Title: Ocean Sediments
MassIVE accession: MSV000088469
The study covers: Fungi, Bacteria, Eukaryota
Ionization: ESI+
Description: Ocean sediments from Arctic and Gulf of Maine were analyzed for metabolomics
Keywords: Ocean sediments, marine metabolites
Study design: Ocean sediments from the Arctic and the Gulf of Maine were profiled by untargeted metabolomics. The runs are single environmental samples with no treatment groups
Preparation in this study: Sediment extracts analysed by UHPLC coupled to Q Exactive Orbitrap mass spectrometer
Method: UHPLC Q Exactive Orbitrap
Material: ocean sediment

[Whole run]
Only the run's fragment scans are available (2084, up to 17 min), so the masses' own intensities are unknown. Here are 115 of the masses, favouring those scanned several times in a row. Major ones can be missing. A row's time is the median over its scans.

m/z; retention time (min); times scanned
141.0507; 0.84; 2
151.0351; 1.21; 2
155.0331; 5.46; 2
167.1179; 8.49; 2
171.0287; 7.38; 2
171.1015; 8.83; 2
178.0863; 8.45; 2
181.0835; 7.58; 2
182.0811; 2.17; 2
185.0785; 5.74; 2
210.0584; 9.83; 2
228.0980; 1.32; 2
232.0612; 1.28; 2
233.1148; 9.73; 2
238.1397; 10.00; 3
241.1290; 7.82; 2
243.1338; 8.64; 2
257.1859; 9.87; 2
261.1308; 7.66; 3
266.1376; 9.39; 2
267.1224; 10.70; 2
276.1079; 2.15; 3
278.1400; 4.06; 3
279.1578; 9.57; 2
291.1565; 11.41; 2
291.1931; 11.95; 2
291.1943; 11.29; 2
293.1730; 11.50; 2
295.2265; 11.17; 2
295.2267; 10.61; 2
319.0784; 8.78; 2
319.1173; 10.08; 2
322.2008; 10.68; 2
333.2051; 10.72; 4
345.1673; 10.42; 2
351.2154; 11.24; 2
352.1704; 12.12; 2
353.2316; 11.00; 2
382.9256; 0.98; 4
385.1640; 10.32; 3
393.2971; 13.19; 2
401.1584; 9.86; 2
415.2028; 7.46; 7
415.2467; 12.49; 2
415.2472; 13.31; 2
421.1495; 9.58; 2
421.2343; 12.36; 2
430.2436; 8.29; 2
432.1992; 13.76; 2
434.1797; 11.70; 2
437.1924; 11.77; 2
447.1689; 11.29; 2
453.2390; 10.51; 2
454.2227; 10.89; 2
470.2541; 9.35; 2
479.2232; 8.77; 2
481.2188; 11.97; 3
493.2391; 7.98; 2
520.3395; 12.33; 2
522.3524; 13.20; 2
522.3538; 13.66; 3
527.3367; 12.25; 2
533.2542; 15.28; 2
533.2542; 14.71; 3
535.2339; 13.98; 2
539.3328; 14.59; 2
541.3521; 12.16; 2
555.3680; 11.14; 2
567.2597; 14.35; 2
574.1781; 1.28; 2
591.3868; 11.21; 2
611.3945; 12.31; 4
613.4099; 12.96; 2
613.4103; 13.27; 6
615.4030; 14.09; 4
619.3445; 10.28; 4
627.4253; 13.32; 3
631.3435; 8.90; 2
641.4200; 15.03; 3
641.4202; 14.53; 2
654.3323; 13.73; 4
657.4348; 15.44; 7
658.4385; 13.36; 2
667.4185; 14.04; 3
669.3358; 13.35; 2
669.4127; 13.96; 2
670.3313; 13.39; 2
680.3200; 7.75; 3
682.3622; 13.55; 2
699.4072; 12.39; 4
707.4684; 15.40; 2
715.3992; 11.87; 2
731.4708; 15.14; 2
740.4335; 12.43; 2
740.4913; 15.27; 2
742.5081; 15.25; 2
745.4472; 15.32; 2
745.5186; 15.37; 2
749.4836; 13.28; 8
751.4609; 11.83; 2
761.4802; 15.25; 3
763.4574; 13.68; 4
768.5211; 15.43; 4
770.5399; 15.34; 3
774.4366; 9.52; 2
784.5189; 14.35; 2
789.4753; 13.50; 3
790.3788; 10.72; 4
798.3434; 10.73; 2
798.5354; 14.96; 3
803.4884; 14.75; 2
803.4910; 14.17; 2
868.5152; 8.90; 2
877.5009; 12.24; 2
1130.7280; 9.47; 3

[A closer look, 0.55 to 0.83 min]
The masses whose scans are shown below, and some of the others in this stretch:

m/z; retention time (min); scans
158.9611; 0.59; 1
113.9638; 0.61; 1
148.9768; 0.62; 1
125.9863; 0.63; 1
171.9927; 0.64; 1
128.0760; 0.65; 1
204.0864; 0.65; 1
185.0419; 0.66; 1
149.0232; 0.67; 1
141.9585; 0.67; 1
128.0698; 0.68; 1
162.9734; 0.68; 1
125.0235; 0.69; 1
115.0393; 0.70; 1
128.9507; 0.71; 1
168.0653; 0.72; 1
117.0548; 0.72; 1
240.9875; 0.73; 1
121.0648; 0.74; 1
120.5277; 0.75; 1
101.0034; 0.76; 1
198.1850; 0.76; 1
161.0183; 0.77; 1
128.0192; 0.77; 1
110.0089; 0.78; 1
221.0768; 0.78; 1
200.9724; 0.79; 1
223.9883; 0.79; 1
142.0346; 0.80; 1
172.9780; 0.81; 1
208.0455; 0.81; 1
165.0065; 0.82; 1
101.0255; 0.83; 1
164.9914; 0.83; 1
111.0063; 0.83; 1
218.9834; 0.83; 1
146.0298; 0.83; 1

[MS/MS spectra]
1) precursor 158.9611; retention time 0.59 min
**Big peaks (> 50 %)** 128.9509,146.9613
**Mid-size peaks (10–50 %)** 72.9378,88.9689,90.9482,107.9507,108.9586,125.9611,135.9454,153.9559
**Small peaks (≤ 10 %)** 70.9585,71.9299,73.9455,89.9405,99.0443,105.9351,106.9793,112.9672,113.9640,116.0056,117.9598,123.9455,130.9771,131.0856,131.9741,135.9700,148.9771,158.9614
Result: Reads as inorganic or metal-containing ion. (p = 0.80)

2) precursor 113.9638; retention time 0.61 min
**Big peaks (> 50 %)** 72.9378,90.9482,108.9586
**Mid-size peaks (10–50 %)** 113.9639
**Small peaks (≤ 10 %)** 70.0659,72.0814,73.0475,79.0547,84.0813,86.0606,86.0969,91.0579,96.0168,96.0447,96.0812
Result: Likely iron adduct ion: FeC2H4NO+. (p = 0.97)

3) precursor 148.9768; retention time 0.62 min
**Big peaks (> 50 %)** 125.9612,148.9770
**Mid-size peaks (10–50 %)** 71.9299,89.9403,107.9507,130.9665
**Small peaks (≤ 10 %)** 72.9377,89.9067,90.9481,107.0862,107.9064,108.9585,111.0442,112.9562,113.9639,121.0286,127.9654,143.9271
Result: Reads as inorganic or metal-containing ion. (p = 0.80)

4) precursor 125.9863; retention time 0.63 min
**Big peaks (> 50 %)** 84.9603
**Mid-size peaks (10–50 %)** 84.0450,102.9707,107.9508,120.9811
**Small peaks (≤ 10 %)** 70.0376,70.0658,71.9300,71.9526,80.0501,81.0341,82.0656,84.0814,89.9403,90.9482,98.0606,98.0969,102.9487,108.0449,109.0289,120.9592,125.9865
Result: Likely calcium adduct ion: CaC3H4NO2+. (p = 0.65)

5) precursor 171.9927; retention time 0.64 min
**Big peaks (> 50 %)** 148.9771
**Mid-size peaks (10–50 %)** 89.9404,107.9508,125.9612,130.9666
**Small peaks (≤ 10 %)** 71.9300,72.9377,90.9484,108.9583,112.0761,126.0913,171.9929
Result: Reads as inorganic or metal-containing ion. (p = 0.80)

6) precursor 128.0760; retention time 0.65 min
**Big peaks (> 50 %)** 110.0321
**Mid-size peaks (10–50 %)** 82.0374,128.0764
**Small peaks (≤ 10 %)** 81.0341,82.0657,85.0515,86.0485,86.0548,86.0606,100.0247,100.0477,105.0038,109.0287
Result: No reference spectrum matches. Formula: undetermined.

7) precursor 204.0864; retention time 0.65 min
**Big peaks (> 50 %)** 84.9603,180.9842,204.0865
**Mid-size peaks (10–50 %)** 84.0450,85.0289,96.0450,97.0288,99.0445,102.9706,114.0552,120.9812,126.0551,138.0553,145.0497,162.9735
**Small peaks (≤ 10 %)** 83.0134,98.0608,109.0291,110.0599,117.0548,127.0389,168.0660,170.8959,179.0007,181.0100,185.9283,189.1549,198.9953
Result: Composition C8H14NO5+; not identified further.

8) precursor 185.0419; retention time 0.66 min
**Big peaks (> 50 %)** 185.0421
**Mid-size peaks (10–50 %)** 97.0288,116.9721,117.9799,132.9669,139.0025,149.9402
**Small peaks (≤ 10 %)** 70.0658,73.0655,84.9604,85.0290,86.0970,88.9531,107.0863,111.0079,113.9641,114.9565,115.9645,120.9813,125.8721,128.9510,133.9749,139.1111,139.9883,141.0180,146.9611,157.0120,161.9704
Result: Reads as inorganic or metal-containing ion. This scan alone may not settle the call. (p = 0.78)

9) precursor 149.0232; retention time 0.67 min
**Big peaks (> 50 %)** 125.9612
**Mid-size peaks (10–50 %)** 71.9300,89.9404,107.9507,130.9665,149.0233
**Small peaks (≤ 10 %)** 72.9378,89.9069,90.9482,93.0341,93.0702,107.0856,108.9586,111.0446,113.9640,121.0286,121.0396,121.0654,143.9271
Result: Reads as inorganic or metal-containing ion. (p = 0.80)

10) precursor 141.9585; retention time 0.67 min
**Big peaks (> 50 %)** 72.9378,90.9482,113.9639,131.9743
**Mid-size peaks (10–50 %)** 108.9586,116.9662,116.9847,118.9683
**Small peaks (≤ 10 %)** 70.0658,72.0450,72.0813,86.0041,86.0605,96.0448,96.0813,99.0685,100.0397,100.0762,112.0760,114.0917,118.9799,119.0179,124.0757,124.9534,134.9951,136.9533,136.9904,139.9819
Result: Reads as inorganic or metal-containing ion. (p = 0.80)

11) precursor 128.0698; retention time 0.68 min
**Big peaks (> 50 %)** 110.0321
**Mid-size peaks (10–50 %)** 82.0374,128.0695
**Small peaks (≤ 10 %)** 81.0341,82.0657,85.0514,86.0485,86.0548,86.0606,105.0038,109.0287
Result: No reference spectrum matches. Formula: undetermined. By mass alone: 86.0606 C4H8NO+, 81.0341 C5H5O+.

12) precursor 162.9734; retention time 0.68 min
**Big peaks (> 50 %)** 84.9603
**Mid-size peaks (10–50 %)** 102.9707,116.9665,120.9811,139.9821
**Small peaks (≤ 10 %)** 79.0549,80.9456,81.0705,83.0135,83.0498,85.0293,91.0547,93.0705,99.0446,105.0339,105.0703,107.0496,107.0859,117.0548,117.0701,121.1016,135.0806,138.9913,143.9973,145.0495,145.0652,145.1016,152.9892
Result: Likely calcium adduct ion: CaC3H7O3S+. (p = 0.65)

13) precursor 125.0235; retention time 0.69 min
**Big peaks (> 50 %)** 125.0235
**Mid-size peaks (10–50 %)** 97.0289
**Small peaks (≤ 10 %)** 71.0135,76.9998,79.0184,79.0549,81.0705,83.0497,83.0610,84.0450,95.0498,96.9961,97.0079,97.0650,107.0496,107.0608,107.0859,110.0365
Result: Ion formula probably C6H5O3+. (p = 0.79).
Candidates, with the chance of each: O=C1C=CC(O)=CC1=O as [M+H]+ (in silico), p=0.08 | 2,5-Furandicarboxaldehyde, O=Cc1ccc(C=O)o1 as [M+H]+, p=0.06 | cis,cis-muconic acid, O=C(O)C=CC=CC(=O)O as [M+H-H2O]+, p=0.05 | 2-(5-oxofuran-2-ylidene)acetaldehyde, O=CC=C1C=CC(=O)O1 as [M+H]+, p=0.03 | none of these, p=0.78
Assigned peaks: m/z 125.0235 C6H5O3+ precursor | m/z 97.0289 C5H5O2+ | m/z 79.0184 C5H3O+ | m/z 71.0135 C3H3O2+

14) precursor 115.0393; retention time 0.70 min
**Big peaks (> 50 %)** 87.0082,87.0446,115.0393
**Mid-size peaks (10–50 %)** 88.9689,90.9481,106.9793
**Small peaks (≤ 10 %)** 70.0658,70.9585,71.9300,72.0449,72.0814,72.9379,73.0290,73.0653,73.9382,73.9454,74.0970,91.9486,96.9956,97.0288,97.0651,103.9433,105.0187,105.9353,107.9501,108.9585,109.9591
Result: Ion formula probably C5H7O3+. The call may need more than this one scan. (p = 0.71).
Candidates for C5H6O3 [M+H]+, with the chance of each: 4-hydroxy-2,3-dihydropyran-6-one, O=C1C=C(O)CCO1, p=0.07 | 2,3-dihydro-1,4-dioxepin-5-one, O=C1C=COCCO1, p=0.04 | CC1=C(O)C(=O)CO1, p=0.03 | none of these, p=0.86
Assigned peaks: m/z 115.0393 C5H7O3+ precursor | m/z 97.0288 C5H5O2+ | m/z 87.0446 C4H7O2+ | m/z 87.0082 C3H3O3+ | m/z 73.0290 C3H5O2+

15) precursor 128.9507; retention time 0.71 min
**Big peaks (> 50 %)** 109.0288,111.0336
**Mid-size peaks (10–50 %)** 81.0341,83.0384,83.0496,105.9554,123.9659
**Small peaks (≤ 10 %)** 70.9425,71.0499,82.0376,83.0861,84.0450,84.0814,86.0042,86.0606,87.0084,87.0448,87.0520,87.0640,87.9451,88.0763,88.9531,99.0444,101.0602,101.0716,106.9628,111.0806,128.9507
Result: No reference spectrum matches. Formula: undetermined.

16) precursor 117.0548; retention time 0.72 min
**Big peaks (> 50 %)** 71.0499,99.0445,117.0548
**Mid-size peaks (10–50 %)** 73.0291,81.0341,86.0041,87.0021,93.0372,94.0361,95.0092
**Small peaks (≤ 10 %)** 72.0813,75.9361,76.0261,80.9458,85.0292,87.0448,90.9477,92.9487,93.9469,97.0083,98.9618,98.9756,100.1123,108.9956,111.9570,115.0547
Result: C5H9O3+; most likely C5H8O3 as [M+H]+. No structure assigned. (p = 0.73).
Assigned peaks: m/z 117.0548 C5H9O3+ precursor | m/z 99.0445 C5H7O2+ | m/z 87.0448 C4H7O2+ | m/z 85.0292 C4H5O2+ | m/z 81.0341 C5H5O+ | m/z 73.0291 C3H5O2+ | m/z 71.0499 C4H7O+

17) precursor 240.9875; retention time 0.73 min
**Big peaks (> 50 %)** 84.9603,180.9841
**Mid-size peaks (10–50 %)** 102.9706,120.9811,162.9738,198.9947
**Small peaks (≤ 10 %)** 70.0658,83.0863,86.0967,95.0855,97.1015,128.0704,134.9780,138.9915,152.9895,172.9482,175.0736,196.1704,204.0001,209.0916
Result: Reads as inorganic or metal-containing ion. (p = 0.80)

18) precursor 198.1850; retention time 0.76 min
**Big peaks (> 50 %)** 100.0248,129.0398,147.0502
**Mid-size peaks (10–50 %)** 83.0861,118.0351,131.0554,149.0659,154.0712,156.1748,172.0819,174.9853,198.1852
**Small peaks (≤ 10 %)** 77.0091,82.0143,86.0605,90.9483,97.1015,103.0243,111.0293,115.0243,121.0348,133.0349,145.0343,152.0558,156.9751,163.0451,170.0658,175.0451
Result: Composition C12H24NO+; not identified further. This scan alone may not settle the call. Much of the strong signal is not assigned to this ion.

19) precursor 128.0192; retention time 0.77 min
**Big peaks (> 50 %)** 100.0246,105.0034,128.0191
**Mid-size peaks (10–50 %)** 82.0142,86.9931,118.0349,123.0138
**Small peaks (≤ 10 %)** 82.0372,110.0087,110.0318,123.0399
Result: Likely magnesium adduct ion: MgC3H6NO3+. (p = 0.73)

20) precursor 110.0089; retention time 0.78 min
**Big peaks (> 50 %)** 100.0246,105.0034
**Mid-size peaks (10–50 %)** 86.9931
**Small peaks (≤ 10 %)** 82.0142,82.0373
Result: Likely magnesium adduct ion: MgC3H4NO2+. (p = 0.96)

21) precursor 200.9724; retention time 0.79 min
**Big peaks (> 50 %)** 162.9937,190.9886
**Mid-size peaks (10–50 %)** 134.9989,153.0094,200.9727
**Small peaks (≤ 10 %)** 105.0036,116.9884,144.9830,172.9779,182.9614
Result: Likely calcium adduct ion: CaC8H3NO3+. (p = 0.88)

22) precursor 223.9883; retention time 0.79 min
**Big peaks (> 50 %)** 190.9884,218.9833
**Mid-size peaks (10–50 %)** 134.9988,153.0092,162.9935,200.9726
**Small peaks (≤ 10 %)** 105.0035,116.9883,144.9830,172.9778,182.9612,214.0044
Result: Reads as metal adduct ion. (p = 0.58)

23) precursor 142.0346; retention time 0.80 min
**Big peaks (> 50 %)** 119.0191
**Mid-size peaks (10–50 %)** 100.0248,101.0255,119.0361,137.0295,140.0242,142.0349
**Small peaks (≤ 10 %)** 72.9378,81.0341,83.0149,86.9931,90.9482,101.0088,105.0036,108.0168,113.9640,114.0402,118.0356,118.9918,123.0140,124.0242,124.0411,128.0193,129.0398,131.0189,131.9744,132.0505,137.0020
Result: Likely magnesium adduct ion: MgC4H8NO3+. (p = 0.71)

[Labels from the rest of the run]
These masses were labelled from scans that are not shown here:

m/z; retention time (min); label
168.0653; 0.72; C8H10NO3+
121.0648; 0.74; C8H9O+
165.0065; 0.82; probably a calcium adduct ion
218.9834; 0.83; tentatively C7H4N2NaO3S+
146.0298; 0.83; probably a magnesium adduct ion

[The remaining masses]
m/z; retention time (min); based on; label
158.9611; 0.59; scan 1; probably an inorganic or metal-containing ion
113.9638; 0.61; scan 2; probably an iron adduct ion
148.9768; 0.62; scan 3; probably an inorganic or metal-containing ion
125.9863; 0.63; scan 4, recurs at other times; probably a calcium adduct ion (perhaps background, or a peak's tail)
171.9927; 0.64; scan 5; probably an inorganic or metal-containing ion
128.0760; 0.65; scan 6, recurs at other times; unlabelled (perhaps background, or a peak's tail)
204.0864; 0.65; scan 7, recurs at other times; probably C8H14NO5+ (perhaps background, or a peak's tail)
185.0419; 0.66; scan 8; probably an inorganic or metal-containing ion
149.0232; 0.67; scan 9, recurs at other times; probably an inorganic or metal-containing ion (perhaps background, or a peak's tail)
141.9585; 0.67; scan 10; probably an inorganic or metal-containing ion
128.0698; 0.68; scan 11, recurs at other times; unlabelled (perhaps background, or a peak's tail)
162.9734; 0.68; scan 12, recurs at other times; probably a calcium adduct ion (perhaps background, or a peak's tail)
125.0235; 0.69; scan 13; tentatively C6H5O3+
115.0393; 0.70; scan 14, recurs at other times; tentatively C5H7O3+ (perhaps background, or a peak's tail)
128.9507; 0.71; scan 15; unlabelled
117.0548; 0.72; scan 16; probably C5H8O3 [M+H]+
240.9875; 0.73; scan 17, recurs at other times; probably an inorganic or metal-containing ion (perhaps background, or a peak's tail)
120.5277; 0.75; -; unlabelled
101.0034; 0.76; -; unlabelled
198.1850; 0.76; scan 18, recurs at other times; probably C12H24NO+ (the spectrum may be mixed) (perhaps background, or a peak's tail)
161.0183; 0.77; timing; probably [M+2Na-H]+ of the molecule that gives 117.0548 (C5H8O3)
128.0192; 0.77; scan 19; probably a magnesium adduct ion
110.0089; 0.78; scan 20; probably a magnesium adduct ion
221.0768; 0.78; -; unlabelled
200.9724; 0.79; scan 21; probably a calcium adduct ion
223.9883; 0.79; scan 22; probably a metal adduct ion
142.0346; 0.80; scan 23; probably a magnesium adduct ion
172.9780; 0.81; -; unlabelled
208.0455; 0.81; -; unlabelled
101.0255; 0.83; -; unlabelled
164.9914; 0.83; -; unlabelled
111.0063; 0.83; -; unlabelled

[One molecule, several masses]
- At 0.72 min, 2 masses probably come from one molecule, C5H8O3: 117.0548 [M+H]+ and 161.0183 [M+2Na-H]+.